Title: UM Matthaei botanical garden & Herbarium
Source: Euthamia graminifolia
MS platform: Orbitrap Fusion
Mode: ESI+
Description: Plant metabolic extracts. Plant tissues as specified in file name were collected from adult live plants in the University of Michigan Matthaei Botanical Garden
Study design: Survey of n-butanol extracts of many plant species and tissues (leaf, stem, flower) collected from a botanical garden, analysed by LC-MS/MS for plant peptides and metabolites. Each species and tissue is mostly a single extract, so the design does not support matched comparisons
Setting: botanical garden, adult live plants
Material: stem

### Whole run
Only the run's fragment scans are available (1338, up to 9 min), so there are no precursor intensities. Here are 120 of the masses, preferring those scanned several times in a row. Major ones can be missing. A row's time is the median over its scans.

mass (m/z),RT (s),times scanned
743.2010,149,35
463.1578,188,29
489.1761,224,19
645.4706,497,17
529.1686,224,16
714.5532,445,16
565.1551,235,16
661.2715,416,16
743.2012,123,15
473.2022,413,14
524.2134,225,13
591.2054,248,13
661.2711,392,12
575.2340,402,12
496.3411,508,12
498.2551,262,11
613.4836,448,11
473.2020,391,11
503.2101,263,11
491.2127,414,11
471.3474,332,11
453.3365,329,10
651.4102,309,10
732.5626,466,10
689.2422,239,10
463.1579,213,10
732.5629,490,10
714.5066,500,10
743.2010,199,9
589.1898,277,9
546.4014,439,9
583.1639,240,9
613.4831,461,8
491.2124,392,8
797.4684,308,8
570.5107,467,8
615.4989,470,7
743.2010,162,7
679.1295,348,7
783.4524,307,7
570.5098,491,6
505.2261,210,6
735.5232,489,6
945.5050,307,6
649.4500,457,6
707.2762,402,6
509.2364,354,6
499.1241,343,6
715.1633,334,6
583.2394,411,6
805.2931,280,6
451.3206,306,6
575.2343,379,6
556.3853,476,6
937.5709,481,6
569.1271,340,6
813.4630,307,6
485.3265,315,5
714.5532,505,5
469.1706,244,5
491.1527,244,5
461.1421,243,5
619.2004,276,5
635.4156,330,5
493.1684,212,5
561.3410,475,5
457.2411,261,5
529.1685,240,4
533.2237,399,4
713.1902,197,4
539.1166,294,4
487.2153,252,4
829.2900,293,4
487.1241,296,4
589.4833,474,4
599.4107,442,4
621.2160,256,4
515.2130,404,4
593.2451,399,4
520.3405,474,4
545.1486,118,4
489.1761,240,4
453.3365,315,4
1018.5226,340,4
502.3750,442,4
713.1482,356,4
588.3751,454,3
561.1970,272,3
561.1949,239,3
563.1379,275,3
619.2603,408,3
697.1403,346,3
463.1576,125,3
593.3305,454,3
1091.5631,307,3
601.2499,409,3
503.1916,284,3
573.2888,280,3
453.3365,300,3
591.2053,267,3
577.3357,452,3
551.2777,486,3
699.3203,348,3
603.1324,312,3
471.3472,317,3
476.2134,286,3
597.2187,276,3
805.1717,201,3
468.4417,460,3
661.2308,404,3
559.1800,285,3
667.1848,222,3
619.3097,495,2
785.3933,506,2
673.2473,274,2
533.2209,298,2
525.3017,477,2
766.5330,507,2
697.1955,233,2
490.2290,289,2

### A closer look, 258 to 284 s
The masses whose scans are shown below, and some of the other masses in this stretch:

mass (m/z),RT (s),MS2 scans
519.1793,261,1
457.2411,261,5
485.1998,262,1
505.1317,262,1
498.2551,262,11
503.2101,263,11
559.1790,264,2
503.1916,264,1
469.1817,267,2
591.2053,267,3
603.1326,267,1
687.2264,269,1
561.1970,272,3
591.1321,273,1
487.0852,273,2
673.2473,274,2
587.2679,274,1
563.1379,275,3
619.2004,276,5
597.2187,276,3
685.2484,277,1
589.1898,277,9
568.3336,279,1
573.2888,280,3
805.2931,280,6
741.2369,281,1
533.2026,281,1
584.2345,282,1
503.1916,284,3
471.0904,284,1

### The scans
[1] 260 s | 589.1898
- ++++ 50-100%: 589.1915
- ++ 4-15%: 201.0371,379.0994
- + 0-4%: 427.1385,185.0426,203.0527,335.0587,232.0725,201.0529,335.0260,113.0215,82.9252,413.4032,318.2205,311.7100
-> Peaks explained: 427.1385 C23H23O8+, 379.0994 C16H20NaO9+, 201.0371 C6H10NaO6+. Ion C27H34NaO13+, likely [M+Na]+ of C27H34O13; structure open.
Possible structures for C27H34O13 [M+Na]+ (probability): COc1cc(C(=O)C(COC2OC(CO)C(O)C(O)C2O)Oc2c(OC)cc(C=CCO)cc2OC)ccc1O (in silico) 0.05; COc1cc(C=CCO)cc(OC)c1OC(COC1OC(CO)C(O)C(O)C1O)C(O)c1ccc2c(c1)OCO2 (in silico) 0.04; COc1cc(C2Oc3cc(C=CCOC4OC(CO)C(O)C(O)C4O)cc(OC)c3OC2CO)cc(OC)c1O (in silico) 0.03; not listed 0.88

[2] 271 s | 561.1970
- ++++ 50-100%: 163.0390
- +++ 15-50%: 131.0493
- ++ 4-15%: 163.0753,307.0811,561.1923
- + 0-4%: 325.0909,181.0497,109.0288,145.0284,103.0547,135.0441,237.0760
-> Fragment formulas: 307.0811 C15H15O7+, 163.0753 C10H11O2+, 163.0390 C9H7O3+, 131.0493 C9H7O+. The ion is C28H33O12+.

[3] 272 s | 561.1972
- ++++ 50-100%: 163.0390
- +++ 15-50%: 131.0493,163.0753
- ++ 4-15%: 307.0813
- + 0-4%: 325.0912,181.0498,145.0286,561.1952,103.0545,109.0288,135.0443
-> The ion is C28H33O12+.

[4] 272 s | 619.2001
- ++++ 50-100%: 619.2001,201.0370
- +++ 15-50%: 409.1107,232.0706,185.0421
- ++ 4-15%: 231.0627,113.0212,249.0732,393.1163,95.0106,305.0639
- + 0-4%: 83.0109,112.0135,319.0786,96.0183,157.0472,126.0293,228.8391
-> Ion C28H36NaO14+, likely [M+Na]+ of C28H36O14; structure open.

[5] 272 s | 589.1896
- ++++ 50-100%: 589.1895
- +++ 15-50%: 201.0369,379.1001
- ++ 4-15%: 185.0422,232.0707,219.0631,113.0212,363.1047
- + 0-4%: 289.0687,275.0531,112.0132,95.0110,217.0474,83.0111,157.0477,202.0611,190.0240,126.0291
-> Assigned product ions: 379.1001 C16H20NaO9+, 201.0369 C6H10NaO6+. Ion C27H34NaO13+, likely [M+Na]+ of C27H34O13; structure open.

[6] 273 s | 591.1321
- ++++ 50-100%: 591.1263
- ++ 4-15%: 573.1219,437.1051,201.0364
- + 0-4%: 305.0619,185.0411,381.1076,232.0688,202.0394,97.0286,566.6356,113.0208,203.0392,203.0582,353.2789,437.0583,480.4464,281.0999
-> Precursor loses H2O to 573.1219. Small ions: 97.0286 C5H5O2+.

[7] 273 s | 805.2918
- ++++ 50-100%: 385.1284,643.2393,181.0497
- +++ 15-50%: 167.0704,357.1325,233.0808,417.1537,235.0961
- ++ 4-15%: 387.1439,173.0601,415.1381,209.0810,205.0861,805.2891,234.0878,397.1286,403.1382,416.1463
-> The ion is C39H49O18+. Likely class: Lignan glycosides.

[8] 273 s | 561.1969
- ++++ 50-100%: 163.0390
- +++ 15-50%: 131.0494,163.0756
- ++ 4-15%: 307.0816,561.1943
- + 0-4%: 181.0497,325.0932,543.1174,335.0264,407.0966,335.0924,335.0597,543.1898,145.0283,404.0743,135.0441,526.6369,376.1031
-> Ion C28H33O12+, likely [M+H]+ of C28H32O12; structure open.
Possible structures for C28H32O12 [M+H]+ (probability): CCC(=O)OCC=Cc1ccc(OC2OC(COC(=O)C=Cc3ccc(O)c(O)c3)C(O)C(O)C2O)c(OC)c1 (in silico) 0.17; not listed 0.83

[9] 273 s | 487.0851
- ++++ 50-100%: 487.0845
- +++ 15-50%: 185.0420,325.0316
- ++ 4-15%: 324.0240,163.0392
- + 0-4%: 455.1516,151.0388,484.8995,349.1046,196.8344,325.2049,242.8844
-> Hyperoside, O=c1c(OC2OC(CO)C(O)C(O)C2O)c(-c2ccc(O)c(O)c2)oc2cc(O)cc(O)c12 or a close isomer (C21H20O12, [M+Na]+). Likely class: Flavonoids.
Possible structures for C21H20O12 [M+Na]+ (probability): Hyperoside, O=c1c(OC2OC(CO)C(O)C(O)C2O)c(-c2ccc(O)c(O)c2)oc2cc(O)cc(O)c12 0.30; Isoquercitroside, O=c1c(OC2OC(C(O)CO)C(O)C2O)c(-c2ccc(O)c(O)c2)oc2cc(O)cc(O)c12 0.09; O=c1c(OC2OC(CO)C(O)C(O)C2O)c(-c2cc(O)cc(O)c2)oc2cc(O)cc(O)c12 0.03; not listed 0.58

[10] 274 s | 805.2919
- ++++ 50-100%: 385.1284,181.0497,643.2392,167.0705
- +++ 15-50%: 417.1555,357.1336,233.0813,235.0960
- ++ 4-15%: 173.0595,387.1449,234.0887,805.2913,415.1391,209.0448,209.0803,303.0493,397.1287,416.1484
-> The ion is C39H49O18+. Likely class: Lignan glycosides.

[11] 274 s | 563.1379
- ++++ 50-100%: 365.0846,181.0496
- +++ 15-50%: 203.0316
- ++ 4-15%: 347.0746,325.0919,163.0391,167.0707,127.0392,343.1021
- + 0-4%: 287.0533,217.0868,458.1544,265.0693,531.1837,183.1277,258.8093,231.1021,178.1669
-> Ion C24H28NaO14+, likely [M+Na]+ of C24H28O14; structure open. Likely class: Tannins.
Possible structures for C24H28O14 [M+Na]+ (probability): COc1cc(C(=O)OCC2OC(Oc3c(OC)cc(C(=O)O)cc3OC)C(O)C(O)C2O)cc(OC)c1O 0.13; COc1cc(C(=O)OC2OC(CO)C(O)C(O)C2OC(=O)c2cc(OC)c(O)c(OC)c2)cc(OC)c1O (in silico) 0.12; COc1cc(C(=O)OCC2OC(OC(=O)c3cc(OC)c(O)c(OC)c3)C(O)C(O)C2O)cc(OC)c1O 0.04; not listed 0.71

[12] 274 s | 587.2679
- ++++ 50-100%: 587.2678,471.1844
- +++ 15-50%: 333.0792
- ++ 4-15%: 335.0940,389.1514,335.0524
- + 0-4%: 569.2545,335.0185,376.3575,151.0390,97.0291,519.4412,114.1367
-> Best ion formula, uncertain: C26H44NaO13+.

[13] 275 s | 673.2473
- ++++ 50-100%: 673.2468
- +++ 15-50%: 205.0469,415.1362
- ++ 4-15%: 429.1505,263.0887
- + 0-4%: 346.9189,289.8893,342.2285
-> Ion C32H42NaO14+, likely [M+Na]+ of C32H42O14; structure open.
Possible structures for C32H42O14 [M+Na]+ (probability): COc1cc(C(O)C(CO)Oc2c(OC)cc(C(O)C(CO)Oc3c(OC)cc(CC(O)CO)cc3OC)cc2OC)ccc1O 0.34; COc1cc(C(O)C(CO)Oc2c(OC)cc(C(O)C(CO)Oc3c(OC)cc(C(C)O)cc3OC)cc2OC)cc(OC)c1O (in silico) 0.05; not listed 0.61

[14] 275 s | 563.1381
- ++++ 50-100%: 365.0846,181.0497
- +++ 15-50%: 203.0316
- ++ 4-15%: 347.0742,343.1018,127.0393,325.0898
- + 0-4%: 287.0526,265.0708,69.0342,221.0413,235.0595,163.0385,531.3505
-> Ion C24H28NaO14+, likely [M+Na]+ of C24H28O14; structure open. Likely class: Tannins.
Possible structures for C24H28O14 [M+Na]+ (probability): COc1cc(C(=O)OCC2OC(Oc3c(OC)cc(C(=O)O)cc3OC)C(O)C(O)C2O)cc(OC)c1O 0.13; COc1cc(C(=O)OC2OC(CO)C(O)C(O)C2OC(=O)c2cc(OC)c(O)c(OC)c2)cc(OC)c1O (in silico) 0.12; COc1cc(C(=O)OCC2OC(OC(=O)c3cc(OC)c(O)c(OC)c3)C(O)C(O)C2O)cc(OC)c1O 0.04; not listed 0.71

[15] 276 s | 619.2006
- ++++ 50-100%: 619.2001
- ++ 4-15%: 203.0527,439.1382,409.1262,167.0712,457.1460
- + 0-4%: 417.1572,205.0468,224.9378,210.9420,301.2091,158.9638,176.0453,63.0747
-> Fragments: 439.1382 C22H24NaO8+, 409.1262 C21H22NaO7+, 205.0468 C9H10NaO4+, 203.0527 C6H12NaO6+, 167.0712 C9H11O3+. Ion C28H36NaO14+, likely [M+Na]+ of C28H36O14; structure open. Likely class: Lignan glycosides.
Possible structures for C28H36O14 [M+Na]+ (probability): COc1cc(C2OC(OC3OC(CO)C(O)C(O)C3O)C3C(c4cc(OC)c(O)c(OC)c4)OCC23)cc(OC)c1O (in silico) 0.13; COc1cc(C(=O)C2COC(c3cc(OC)c(O)c(OC)c3)C2COC2OC(CO)C(O)C(O)C2O)cc(OC)c1O 0.09; COc1cc(CC2C(=O)OCC2C(OC2OC(CO)C(O)C(O)C2O)c2cc(OC)c(O)c(OC)c2)cc(OC)c1O (in silico) 0.03; not listed 0.75

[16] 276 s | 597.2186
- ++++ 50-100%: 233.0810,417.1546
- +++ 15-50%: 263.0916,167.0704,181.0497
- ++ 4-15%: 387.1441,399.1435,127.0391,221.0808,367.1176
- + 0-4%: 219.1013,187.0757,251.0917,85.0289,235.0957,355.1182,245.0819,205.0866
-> Elutes with scan 4, and together they fit one molecule, C28H36O14, as [M+Na]+ there and [M+H]+ here. Precursor loses C6H12O6 to 417.1546. [M+H]+ of C28H36O14; a weak lead is COc1cc(C(=O)C2COC(c3cc(OC)c(OC4OC(CO)C(O)C(O)C4O)c(OC)c3)C2CO)cc(OC)c1O or something close to it. Likely class: Lignan glycosides.

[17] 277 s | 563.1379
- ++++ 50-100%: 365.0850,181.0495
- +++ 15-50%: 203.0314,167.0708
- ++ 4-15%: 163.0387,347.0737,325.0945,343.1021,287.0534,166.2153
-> Ion C24H28NaO14+, likely [M+Na]+ of C24H28O14; structure open. Likely class: Tannins.
Possible structures for C24H28O14 [M+Na]+ (probability): COc1cc(C(=O)OCC2OC(Oc3c(OC)cc(C(=O)O)cc3OC)C(O)C(O)C2O)cc(OC)c1O 0.13; COc1cc(C(=O)OC2OC(CO)C(O)C(O)C2OC(=O)c2cc(OC)c(O)c(OC)c2)cc(OC)c1O (in silico) 0.12; COc1cc(C(=O)OCC2OC(OC(=O)c3cc(OC)c(O)c(OC)c3)C(O)C(O)C2O)cc(OC)c1O 0.04; not listed 0.71

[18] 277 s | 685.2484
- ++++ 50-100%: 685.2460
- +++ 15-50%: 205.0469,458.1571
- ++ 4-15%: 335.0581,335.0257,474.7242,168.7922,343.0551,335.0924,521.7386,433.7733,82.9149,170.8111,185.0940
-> Ion C33H42NaO14+, likely [M+Na]+ of C33H42O14; structure open. Another ion of the same compound would help confirm this.

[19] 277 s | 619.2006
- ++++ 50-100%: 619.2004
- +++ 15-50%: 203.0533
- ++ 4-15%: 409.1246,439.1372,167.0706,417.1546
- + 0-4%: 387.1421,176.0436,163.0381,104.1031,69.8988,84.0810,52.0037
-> Appears at about the same time as scan 16, and the two masses fit one molecule, C28H36O14, as [M+H]+ there and [M+Na]+ here. The ion is then C28H36NaO14+.
Possible structures for C28H36O14 [M+Na]+ (probability): COc1cc(C2OC(OC3OC(CO)C(O)C(O)C3O)C3C(c4cc(OC)c(O)c(OC)c4)OCC23)cc(OC)c1O (in silico) 0.13; COc1cc(C(=O)C2COC(c3cc(OC)c(O)c(OC)c3)C2COC2OC(CO)C(O)C(O)C2O)cc(OC)c1O 0.09; COc1cc(CC2C(=O)OCC2C(OC2OC(CO)C(O)C(O)C2O)c2cc(OC)c(O)c(OC)c2)cc(OC)c1O (in silico) 0.03; not listed 0.75

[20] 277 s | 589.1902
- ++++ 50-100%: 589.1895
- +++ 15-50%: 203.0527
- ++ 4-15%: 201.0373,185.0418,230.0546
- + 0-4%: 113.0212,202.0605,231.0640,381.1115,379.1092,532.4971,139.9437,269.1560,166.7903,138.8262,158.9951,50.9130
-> Ion C27H34NaO13+, likely [M+Na]+ of C27H34O13; structure open.

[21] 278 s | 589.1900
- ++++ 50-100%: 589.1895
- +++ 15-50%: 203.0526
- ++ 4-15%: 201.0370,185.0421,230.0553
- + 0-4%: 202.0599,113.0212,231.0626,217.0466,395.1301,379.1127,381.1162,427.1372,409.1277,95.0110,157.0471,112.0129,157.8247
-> Ion C27H34NaO13+, likely [M+Na]+ of C27H34O13; structure open.

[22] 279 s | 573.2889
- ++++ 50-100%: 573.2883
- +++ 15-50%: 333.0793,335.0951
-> Ion C26H46NaO12+, likely [M+Na]+ of C26H46O12; structure open.

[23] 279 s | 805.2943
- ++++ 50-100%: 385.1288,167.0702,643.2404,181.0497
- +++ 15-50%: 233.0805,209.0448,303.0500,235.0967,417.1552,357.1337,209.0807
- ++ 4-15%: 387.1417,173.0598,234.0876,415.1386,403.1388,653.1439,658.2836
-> The ion is C39H49O18+. Likely class: Lignan glycosides.

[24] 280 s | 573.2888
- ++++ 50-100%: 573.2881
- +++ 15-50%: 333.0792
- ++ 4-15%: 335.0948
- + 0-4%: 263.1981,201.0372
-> Ion C26H46NaO12+, likely [M+Na]+ of C26H46O12; structure open.

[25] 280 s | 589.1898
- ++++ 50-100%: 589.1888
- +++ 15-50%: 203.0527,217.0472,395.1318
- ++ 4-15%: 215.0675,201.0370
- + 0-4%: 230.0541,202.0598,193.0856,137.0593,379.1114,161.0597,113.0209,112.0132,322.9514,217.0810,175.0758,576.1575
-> Ion C27H34NaO13+, likely [M+Na]+ of C27H34O13; structure open.

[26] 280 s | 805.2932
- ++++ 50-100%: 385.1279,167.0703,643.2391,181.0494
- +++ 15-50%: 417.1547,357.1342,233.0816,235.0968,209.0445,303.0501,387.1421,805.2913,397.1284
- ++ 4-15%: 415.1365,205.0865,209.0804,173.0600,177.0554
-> Fragments: 643.2391 C33H39O13+, 385.1279 C21H21O7+, 167.0703 C9H11O3+. The ion is C39H49O18+. Likely class: Lignan glycosides.

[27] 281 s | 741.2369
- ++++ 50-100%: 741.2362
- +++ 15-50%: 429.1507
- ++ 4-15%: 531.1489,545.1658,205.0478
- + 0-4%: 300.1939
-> Best ion formula, uncertain: C35H42NaO16+.

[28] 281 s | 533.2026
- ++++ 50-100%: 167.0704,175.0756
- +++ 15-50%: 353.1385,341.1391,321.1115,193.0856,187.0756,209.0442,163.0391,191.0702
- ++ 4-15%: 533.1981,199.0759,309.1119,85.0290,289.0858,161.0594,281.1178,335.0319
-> Precursor loses C6H12O6 to 353.1385. [M+H-H2O]+ of C27H34O12; a weak lead is COc1cc(C2Oc3c(OC)cc(C=CCO)cc3C2COC2OC(CO)C(O)C(O)C2O)cc(OC)c1O or something close to it. Likely class: 2-arylbenzofuran flavonoids.

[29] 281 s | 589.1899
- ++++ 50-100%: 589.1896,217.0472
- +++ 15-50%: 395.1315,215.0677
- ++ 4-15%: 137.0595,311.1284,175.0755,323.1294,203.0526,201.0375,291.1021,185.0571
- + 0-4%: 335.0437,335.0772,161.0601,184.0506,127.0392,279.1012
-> Ion C27H34NaO13+, likely [M+Na]+ of C27H34O13; structure open.

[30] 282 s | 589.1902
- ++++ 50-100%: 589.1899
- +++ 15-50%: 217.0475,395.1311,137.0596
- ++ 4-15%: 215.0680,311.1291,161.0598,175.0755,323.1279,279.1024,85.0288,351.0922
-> Ion C27H34NaO13+, likely [M+Na]+ of C27H34O13; structure open.

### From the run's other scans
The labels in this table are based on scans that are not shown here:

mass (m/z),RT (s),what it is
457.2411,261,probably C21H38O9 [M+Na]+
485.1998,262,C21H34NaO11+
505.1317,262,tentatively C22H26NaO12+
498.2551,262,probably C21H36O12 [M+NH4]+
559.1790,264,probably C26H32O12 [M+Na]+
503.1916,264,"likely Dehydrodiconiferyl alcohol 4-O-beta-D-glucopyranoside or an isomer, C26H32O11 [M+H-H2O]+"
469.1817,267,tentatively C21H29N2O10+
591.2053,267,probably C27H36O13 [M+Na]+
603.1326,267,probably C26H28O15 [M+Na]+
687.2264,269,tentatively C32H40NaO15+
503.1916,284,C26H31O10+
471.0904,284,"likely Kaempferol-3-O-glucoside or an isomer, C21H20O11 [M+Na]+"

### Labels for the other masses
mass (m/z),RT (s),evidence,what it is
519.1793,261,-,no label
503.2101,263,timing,probably [M+Na]+ of the molecule that gives 498.2551 (C21H36O12)
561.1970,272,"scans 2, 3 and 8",probably C28H32O12 [M+H]+
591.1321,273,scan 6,no label
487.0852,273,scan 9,"Hyperoside or an isomer, C21H20O12 [M+Na]+"
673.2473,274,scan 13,probably C32H42O14 [M+Na]+
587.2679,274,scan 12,tentatively C26H44NaO13+
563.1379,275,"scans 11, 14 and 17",probably C24H28O14 [M+Na]+
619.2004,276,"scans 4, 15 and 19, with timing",probably [M+Na]+ of the molecule that gives 597.2187 (C28H36O14)
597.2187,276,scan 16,"tentatively COc1cc(C(=O)C2COC(c3cc(OC)c(OC4OC(CO)C(O)C(O)C4O)c(OC)c3)C2CO)cc(OC)c1O or an isomer, C28H36O14 [M+H]+"
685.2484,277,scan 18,probably C33H42O14 [M+Na]+
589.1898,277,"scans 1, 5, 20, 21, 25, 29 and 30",probably C27H34O13 [M+Na]+
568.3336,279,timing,probably [M+NH4]+ of the molecule that gives 573.2888 (C26H46O12)
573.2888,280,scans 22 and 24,probably C26H46O12 [M+Na]+
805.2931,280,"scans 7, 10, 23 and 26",C39H49O18+
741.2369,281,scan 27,tentatively C35H42NaO16+
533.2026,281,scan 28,"tentatively COc1cc(C2Oc3c(OC)cc(C=CCO)cc3C2COC2OC(CO)C(O)C(O)C2O)cc(OC)c1O or an isomer, C27H34O12 [M+H-H2O]+"
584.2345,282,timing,probably [M+NH4]+ of the molecule that gives 589.1898 (C27H34O13)

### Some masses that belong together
- At 262 s, 2 masses probably come from one molecule, C21H36O12: 498.2551 [M+NH4]+ and 503.2101 [M+Na]+.
- At 276 s, 2 masses probably come from one molecule, tentatively COc1cc(C(=O)C2COC(c3cc(OC)c(OC4OC(CO)C(O)C(O)C4O)c(OC)c3)C2CO)cc(OC)c1O or an isomer (C28H36O14): 597.2187 [M+H]+ and 619.2004 [M+Na]+.
- At 277 s, 2 masses probably come from one molecule, C27H34O13: 589.1898 [M+Na]+ and 584.2345 [M+NH4]+.
- At 280 s, 2 masses probably come from one molecule, C26H46O12: 573.2888 [M+Na]+ and 568.3336 [M+NH4]+.